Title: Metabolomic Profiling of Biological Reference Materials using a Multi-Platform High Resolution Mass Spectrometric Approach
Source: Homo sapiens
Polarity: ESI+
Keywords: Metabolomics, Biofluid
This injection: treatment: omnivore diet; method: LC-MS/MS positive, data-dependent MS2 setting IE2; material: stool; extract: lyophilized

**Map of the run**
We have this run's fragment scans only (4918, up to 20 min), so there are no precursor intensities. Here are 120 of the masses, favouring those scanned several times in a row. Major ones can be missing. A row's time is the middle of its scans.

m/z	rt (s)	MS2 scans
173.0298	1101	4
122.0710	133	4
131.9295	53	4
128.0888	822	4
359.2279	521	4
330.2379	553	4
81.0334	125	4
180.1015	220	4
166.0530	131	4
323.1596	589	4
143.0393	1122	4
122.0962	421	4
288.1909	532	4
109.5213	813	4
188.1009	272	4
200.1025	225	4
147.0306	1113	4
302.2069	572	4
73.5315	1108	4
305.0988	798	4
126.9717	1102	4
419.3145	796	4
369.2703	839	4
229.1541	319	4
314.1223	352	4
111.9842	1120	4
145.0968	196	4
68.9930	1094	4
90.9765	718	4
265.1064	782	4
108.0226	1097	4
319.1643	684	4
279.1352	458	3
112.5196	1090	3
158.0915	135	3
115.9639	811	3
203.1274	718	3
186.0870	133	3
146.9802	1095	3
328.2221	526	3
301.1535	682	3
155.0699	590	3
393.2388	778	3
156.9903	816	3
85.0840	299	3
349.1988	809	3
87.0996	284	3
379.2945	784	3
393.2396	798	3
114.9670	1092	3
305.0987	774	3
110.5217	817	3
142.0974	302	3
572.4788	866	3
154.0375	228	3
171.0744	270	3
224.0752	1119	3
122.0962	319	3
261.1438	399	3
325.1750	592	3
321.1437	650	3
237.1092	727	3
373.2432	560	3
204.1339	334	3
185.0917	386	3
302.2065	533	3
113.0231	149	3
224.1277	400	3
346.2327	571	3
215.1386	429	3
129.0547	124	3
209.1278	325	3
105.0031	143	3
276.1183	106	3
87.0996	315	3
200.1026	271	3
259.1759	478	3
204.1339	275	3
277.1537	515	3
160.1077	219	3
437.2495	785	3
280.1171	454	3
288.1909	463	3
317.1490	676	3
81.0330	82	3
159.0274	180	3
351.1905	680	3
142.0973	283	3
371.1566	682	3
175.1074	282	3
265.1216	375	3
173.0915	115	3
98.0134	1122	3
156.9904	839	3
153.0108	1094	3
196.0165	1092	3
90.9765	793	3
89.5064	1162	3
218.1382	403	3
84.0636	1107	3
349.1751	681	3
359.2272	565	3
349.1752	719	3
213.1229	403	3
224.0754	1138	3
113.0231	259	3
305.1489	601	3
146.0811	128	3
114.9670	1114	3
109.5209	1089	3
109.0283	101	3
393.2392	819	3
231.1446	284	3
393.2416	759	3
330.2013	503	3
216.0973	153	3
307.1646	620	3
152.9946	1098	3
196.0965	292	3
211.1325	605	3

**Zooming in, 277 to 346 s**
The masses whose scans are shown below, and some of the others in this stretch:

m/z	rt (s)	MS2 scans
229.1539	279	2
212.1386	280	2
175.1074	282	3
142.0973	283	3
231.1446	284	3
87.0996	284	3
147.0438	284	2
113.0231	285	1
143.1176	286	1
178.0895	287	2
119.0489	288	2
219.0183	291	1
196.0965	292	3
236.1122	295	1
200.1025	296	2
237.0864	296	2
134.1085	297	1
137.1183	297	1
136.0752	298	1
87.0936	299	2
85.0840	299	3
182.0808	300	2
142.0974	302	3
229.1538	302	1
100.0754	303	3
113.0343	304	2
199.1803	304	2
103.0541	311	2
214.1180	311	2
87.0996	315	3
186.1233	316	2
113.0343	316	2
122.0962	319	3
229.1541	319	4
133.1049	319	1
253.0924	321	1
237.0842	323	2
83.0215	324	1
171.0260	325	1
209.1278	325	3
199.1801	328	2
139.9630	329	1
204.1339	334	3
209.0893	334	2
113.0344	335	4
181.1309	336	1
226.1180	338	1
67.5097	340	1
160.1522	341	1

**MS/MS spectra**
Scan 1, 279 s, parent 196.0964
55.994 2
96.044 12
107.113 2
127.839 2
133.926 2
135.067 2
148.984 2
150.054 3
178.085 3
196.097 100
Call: Ion C10H14NO3+, likely [M+H]+ of C10H13NO3; structure open. Estimated probability 0.94.
Candidates for C10H13NO3 [M+H]+, with the chance of each: O=C1C2=C(COC3CCCN23)CC1O (in silico) 0.12; other 0.88
Assigned peaks: m/z 96.044 C5H6NO+; m/z 135.067 C8H9NO+•; m/z 150.054 C8H8NO2+; m/z 178.085 C10H12NO2+; m/z 196.097 precursor

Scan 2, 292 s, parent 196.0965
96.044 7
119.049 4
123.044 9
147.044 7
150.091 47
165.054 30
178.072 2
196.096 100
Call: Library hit: N-Methyltyrosine; C10H13NO3; [M+H]+; CNC(Cc1ccc(O)cc1)C(=O)O.
Assigned peaks: m/z 119.049 C8H7O+; m/z 123.044 C7H7O2+; m/z 147.044 C9H7O2+; m/z 150.091 C9H12NO+; m/z 165.054 C9H9O3+; m/z 196.096 precursor

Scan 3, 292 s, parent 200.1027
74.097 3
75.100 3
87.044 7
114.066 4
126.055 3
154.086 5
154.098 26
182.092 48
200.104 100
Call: Ion C8H14N3O3+, likely [M+H]+ of C8H13N3O3; structure open. Estimated probability 0.96.
Candidates for C8H13N3O3 [M+H]+, with the chance of each: 4-(2-imino-3-methyl-5-oxoimidazolidin-1-yl)butanoic acid, CN1CC(=O)N(CCCC(=O)O)C1=N 0.20; CN1CC(=O)NC1=NCCCC(=O)O (in silico) 0.03; other 0.77
Assigned peaks: m/z 74.097 C4H12N+; m/z 87.044 C4H7O2+; m/z 114.066 C4H8N3O+; m/z 126.055 C6H8NO2+; m/z 154.098 C7H12N3O+; m/z 182.092 C8H12N3O2+; m/z 200.104 precursor

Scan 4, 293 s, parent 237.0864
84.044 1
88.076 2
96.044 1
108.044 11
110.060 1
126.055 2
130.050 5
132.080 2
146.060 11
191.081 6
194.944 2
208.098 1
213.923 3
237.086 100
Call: Composition C11H13N2O4+; not identified further. Estimated probability 0.99.
Assigned peaks: m/z 84.044 C4H6NO+; m/z 96.044 C5H6NO+; m/z 108.044 C6H6NO+; m/z 110.060 C6H8NO+; m/z 126.055 C6H8NO2+; m/z 130.050 C5H8NO3+; m/z 132.080 C9H10N+; m/z 146.060 C9H8NO+; m/z 191.081 C10H11N2O2+; m/z 237.086 precursor

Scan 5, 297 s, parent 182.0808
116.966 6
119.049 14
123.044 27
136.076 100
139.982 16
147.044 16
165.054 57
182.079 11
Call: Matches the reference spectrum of Tyrosine. Formula C9H11NO3, ion [M+H]+, structure C(N)(Cc1ccc(O)cc1)C(=O)O.
Assigned peaks: m/z 119.049 C8H7O+; m/z 123.044 C7H7O2+; m/z 136.076 C8H10NO+; m/z 147.044 C9H7O2+; m/z 165.054 C9H9O3+; m/z 182.079 precursor

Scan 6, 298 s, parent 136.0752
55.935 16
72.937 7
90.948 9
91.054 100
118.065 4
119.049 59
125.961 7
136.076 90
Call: Composition C8H10NO+; not identified further. May be an in-source fragment. Estimated probability 1.00.
Assigned peaks: m/z 91.054 C7H7+; m/z 118.065 C8H8N+; m/z 119.049 C8H7O+; m/z 136.076 precursor

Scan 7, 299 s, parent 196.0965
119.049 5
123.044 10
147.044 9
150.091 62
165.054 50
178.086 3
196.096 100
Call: Neutral formula C10H13NO3 ([M+H]+); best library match N-Methyltyrosine, SMILES CNC(Cc1ccc(O)cc1)C(=O)O.
Assigned peaks: m/z 119.049 C8H7O+; m/z 123.044 C7H7O2+; m/z 147.044 C9H7O2+; m/z 150.091 C9H12NO+; m/z 165.054 C9H9O3+; m/z 196.096 precursor

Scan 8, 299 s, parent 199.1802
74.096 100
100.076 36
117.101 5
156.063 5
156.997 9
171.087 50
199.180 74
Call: Ion C11H23N2O+, likely [M+H]+ of C11H22N2O; structure open. Estimated probability 0.97. Likely class: Organic carbonic acids and derivatives.
Candidates for C11H22N2O [M+H]+, with the chance of each: 3-cyclohexyl-1,1-diethylurea, CCN(CC)C(=O)NC1CCCCC1 0.20; 3-(cyclopentylmethyl)-1,1-diethylurea, CCN(CC)C(=O)NCC1CCCC1 0.04; other 0.76
Assigned peaks: m/z 74.096 C4H12N+; m/z 100.076 C5H10NO+; m/z 117.101 C5H13N2O+; m/z 199.180 precursor

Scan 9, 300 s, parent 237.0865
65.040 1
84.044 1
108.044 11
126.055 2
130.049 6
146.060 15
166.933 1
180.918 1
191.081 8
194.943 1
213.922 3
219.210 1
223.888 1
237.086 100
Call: Composition C11H13N2O4+; not identified further. Estimated probability 0.99.
Assigned peaks: m/z 84.044 C4H6NO+; m/z 108.044 C6H6NO+; m/z 126.055 C6H8NO2+; m/z 130.049 C5H8NO3+; m/z 146.060 C9H8NO+; m/z 191.081 C10H11N2O2+; m/z 237.086 precursor

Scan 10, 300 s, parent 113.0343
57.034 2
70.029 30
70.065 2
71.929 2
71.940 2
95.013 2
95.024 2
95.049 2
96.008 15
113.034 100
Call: C4H4N2O2, seen as [M+H]+. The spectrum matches Uracil, O=c1cc[nH]c(=O)[nH]1 (MSI level 2).
Assigned peaks: m/z 70.029 C3H4NO+; m/z 95.024 C4H3N2O+; m/z 96.008 C4H2NO2+; m/z 113.034 precursor

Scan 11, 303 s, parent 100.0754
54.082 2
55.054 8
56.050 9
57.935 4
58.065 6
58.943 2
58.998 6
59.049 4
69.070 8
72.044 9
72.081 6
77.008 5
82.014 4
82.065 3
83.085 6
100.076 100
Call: Composition C5H10NO+; not identified further. Estimated probability 1.00.
Assigned peaks: m/z 55.054 C4H7+; m/z 56.050 C3H6N+; m/z 58.065 C3H8N+; m/z 59.049 C3H7O+; m/z 72.044 C3H6NO+; m/z 72.081 C4H10N+; m/z 82.065 C5H8N+; m/z 100.076 precursor

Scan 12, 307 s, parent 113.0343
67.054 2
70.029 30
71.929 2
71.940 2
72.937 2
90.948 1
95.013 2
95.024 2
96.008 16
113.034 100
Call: Ion C4H5N2O2+, likely [M+H]+ of C4H4N2O2; structure open. Estimated probability 0.97.
Candidates for C4H4N2O2 [M+H]+, with the chance of each: Uracil, O=c1cc[nH]c(=O)[nH]1 0.48; other 0.52
Assigned peaks: m/z 70.029 C3H4NO+; m/z 95.024 C4H3N2O+; m/z 96.008 C4H2NO2+; m/z 113.034 precursor

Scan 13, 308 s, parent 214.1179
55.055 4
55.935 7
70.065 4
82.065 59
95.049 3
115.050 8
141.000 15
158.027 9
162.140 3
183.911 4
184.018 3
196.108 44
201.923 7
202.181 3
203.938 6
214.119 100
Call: Composition C9H16N3O3+; not identified further. Estimated probability 0.99.
Assigned peaks: m/z 55.055 C4H7+; m/z 70.065 C4H8N+; m/z 82.065 C5H8N+; m/z 95.049 C6H7O+; m/z 115.050 C4H7N2O2+; m/z 196.108 C9H14N3O2+; m/z 214.119 precursor

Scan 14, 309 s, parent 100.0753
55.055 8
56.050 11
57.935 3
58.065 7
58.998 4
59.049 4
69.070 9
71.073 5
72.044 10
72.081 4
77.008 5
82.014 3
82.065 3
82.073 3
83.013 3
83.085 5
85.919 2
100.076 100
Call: Composition C5H10NO+; not identified further. Estimated probability 1.00.
Candidates for C5H11NO2 [M+H-H2O]+, with the chance of each: VALINE, CC(C)C(N)C(=O)O 0.05; 5-aminopentanoate, NCCCCC(=O)O 0.04; 2-amino-4-hydroxypentan-3-one, CC(N)C(=O)C(C)O 0.04; other 0.87
Assigned peaks: m/z 55.055 C4H7+; m/z 56.050 C3H6N+; m/z 58.065 C3H8N+; m/z 59.049 C3H7O+; m/z 72.044 C3H6NO+; m/z 72.081 C4H10N+; m/z 82.065 C5H8N+; m/z 100.076 precursor

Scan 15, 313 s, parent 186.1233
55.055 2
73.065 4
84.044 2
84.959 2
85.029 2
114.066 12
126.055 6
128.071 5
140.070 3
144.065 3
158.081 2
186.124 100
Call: Composition C8H16N3O2+; not identified further. Estimated probability 0.97.
Assigned peaks: m/z 55.055 C4H7+; m/z 73.065 C4H9O+; m/z 84.044 C4H6NO+; m/z 85.029 C4H5O2+; m/z 114.066 C4H8N3O+; m/z 126.055 C6H8NO2+; m/z 128.071 C6H10NO2+; m/z 140.070 C7H10NO2+; m/z 186.124 precursor

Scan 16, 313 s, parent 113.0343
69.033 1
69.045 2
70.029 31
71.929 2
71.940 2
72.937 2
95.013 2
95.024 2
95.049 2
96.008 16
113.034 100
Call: Uracil, C4H4N2O2, [M+H]+, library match (level 2). SMILES O=c1cc[nH]c(=O)[nH]1.
Assigned peaks: m/z 69.045 C3H5N2+; m/z 70.029 C3H4NO+; m/z 95.024 C4H3N2O+; m/z 96.008 C4H2NO2+; m/z 113.034 precursor

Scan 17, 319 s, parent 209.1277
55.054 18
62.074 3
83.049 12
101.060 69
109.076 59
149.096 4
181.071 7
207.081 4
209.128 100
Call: Composition C11H17N2O2+; not identified further. Estimated probability 0.99.
Candidates for C11H17N2O2 [M]+, with the chance of each: Cc1cc[n+](CCCCC(=O)O)c(N)c1 (in silico) 0.09; Cc1ccc(N)[n+](CCCCC(=O)O)c1 (in silico) 0.05; Cc1ccc[n+](CCCCC(=O)O)c1N (in silico) 0.04; other 0.82
Assigned peaks: m/z 55.054 C4H7+; m/z 83.049 C5H7O+; m/z 101.060 C5H9O2+; m/z 109.076 C6H9N2+; m/z 149.096 C10H13O+; m/z 209.128 precursor

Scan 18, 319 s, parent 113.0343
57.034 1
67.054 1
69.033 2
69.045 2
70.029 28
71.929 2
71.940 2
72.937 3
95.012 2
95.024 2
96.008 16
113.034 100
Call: Level 2: Uracil | C4H4N2O2 | [M+H]+ | O=c1cc[nH]c(=O)[nH]1.
Assigned peaks: m/z 69.045 C3H5N2+; m/z 70.029 C3H4NO+; m/z 95.024 C4H3N2O+; m/z 96.008 C4H2NO2+; m/z 113.034 precursor

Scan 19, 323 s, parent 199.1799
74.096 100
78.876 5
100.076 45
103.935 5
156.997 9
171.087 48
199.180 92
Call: Ion C11H23N2O+, likely [M+H]+ of C11H22N2O; structure open. Estimated probability 0.98. Likely class: Organic carbonic acids and derivatives.
Candidates for C11H22N2O [M+H]+, with the chance of each: 3-cyclohexyl-1,1-diethylurea, CCN(CC)C(=O)NC1CCCCC1 0.20; 3-(cyclopentylmethyl)-1,1-diethylurea, CCN(CC)C(=O)NCC1CCCC1 0.04; other 0.76
Assigned peaks: m/z 74.096 C4H12N+; m/z 100.076 C5H10NO+; m/z 199.180 precursor

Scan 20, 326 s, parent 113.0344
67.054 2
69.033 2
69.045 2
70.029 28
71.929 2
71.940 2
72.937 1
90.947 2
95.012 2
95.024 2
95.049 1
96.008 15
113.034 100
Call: Level 2: Uracil | C4H4N2O2 | [M+H]+ | O=c1cc[nH]c(=O)[nH]1.
Assigned peaks: m/z 69.045 C3H5N2+; m/z 70.029 C3H4NO+; m/z 95.024 C4H3N2O+; m/z 96.008 C4H2NO2+; m/z 113.034 precursor

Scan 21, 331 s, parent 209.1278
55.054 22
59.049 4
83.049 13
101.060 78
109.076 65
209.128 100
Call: Ion formula probably C11H17N2O2+. Estimated probability 0.82.
Assigned peaks: m/z 55.054 C4H7+; m/z 59.049 C3H7O+; m/z 83.049 C5H7O+; m/z 101.060 C5H9O2+; m/z 109.076 C6H9N2+; m/z 209.128 precursor

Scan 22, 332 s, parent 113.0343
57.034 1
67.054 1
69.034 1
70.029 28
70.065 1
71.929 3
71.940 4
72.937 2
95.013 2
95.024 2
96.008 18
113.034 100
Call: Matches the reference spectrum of Uracil. Formula C4H4N2O2, ion [M+H]+, structure [nH]1ccc(=O)[nH]c1=O.
Assigned peaks: m/z 70.029 C3H4NO+; m/z 95.024 C4H3N2O+; m/z 96.008 C4H2NO2+; m/z 113.034 precursor

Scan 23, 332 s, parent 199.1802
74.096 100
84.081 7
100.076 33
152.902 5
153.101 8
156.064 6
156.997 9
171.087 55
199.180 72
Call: Ion C11H23N2O+, likely [M+H]+ of C11H22N2O; structure open. Estimated probability 0.96.
Candidates for C11H22N2O [M+H]+, with the chance of each: 3-cyclohexyl-1,1-diethylurea, CCN(CC)C(=O)NC1CCCCC1 0.20; 3-(cyclopentylmethyl)-1,1-diethylurea, CCN(CC)C(=O)NCC1CCCC1 0.04; other 0.76
Assigned peaks: m/z 74.096 C4H12N+; m/z 84.081 C5H10N+; m/z 100.076 C5H10NO+; m/z 199.180 precursor

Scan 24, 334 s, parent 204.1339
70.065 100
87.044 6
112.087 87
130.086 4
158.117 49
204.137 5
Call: Composition C8H18N3O3+; not identified further. Estimated probability 0.94.
Assigned peaks: m/z 70.065 C4H8N+; m/z 87.044 C4H7O2+; m/z 112.087 C5H10N3+; m/z 130.086 C6H12NO2+

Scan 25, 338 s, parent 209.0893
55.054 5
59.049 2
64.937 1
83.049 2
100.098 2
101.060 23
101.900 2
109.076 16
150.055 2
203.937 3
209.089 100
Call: Composition C8H14N2NaO3+; not identified further. This ion alone may not settle the call. Estimated probability 0.90.
Assigned peaks: m/z 55.054 C4H7+; m/z 59.049 C3H7O+; m/z 83.049 C5H7O+; m/z 101.060 C5H9O2+; m/z 109.076 C6H9N2+; m/z 150.055 C8H8NO2+; m/z 209.089 precursor

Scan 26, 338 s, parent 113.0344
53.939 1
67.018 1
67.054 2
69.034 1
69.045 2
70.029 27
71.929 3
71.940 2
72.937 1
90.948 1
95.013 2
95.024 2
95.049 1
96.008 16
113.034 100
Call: [M+H]+, C4H4N2O2, [nH]1ccc(=O)[nH]c1=O, Uracil [level 2].
Assigned peaks: m/z 69.045 C3H5N2+; m/z 70.029 C3H4NO+; m/z 95.024 C4H3N2O+; m/z 96.008 C4H2NO2+; m/z 113.034 precursor

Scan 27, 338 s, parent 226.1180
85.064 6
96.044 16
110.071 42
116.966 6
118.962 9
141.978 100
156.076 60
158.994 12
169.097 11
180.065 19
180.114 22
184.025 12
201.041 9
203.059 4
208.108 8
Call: Ion C10H16N3O3+, likely [M+H]+ of C10H15N3O3; structure open. Estimated probability 0.98.
Assigned peaks: m/z 85.064 C5H9O+; m/z 96.044 C5H6NO+; m/z 110.071 C5H8N3+; m/z 156.076 C6H10N3O2+; m/z 169.097 C8H13N2O2+; m/z 180.065 C9H10NO3+; m/z 180.114 C9H14N3O+; m/z 208.108 C10H14N3O2+

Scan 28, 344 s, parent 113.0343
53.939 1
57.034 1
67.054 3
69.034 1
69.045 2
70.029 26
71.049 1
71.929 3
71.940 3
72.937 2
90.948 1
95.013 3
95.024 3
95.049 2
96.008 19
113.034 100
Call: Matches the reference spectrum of Uracil. Formula C4H4N2O2, ion [M+H]+, structure O=c1cc[nH]c(=O)[nH]1.
Assigned peaks: m/z 69.045 C3H5N2+; m/z 70.029 C3H4NO+; m/z 95.024 C4H3N2O+; m/z 96.008 C4H2NO2+; m/z 113.034 precursor

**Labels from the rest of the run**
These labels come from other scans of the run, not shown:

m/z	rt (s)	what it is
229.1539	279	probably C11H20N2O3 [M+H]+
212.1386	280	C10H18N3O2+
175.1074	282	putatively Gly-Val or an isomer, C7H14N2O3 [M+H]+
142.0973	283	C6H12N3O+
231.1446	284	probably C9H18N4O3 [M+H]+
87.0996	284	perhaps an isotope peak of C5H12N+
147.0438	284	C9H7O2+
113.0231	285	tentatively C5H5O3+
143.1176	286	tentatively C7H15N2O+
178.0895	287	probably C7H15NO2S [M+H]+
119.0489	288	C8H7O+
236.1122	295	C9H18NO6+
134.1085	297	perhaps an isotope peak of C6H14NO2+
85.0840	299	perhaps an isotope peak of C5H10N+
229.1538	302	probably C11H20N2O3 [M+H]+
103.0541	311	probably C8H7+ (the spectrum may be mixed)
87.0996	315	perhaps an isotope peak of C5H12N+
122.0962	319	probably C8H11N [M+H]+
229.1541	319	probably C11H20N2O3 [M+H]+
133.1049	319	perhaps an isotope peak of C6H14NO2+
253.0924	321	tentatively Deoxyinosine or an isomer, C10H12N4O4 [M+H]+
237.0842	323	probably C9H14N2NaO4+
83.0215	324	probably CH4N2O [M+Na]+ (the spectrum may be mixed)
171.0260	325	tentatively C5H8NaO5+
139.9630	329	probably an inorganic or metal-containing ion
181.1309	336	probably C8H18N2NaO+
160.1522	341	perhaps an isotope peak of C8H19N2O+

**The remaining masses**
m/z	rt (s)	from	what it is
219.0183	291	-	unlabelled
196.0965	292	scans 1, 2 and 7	putatively N-Methyltyrosine, C10H13NO3 [M+H]+
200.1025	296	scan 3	probably C8H13N3O3 [M+H]+
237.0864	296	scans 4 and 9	C11H13N2O4+
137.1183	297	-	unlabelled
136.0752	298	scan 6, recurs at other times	C8H10NO+ (perhaps background, or a peak's tail)
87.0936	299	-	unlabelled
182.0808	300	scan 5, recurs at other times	putatively Tyrosine, C9H11NO3 [M+H]+ (perhaps background, or a peak's tail)
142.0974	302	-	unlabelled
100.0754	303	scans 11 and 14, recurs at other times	C5H10NO+ (perhaps background, or a peak's tail)
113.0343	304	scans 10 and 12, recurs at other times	putatively Uracil, C4H4N2O2 [M+H]+ (perhaps background, or a peak's tail)
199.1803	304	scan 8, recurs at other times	probably C11H22N2O [M+H]+ (perhaps background, or a peak's tail)
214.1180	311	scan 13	C9H16N3O3+
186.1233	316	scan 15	C8H16N3O2+
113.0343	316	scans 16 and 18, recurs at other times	putatively Uracil, C4H4N2O2 [M+H]+ (perhaps background, or a peak's tail)
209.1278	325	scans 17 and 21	C11H17N2O2+
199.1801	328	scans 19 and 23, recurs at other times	probably C11H22N2O [M+H]+ (perhaps background, or a peak's tail)
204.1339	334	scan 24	C8H18N3O3+
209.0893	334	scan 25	probably C8H14N2NaO3+
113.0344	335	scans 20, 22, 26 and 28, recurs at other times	putatively Uracil, C4H4N2O2 [M+H]+ (perhaps background, or a peak's tail)
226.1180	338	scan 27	probably C10H15N3O3 [M+H]+
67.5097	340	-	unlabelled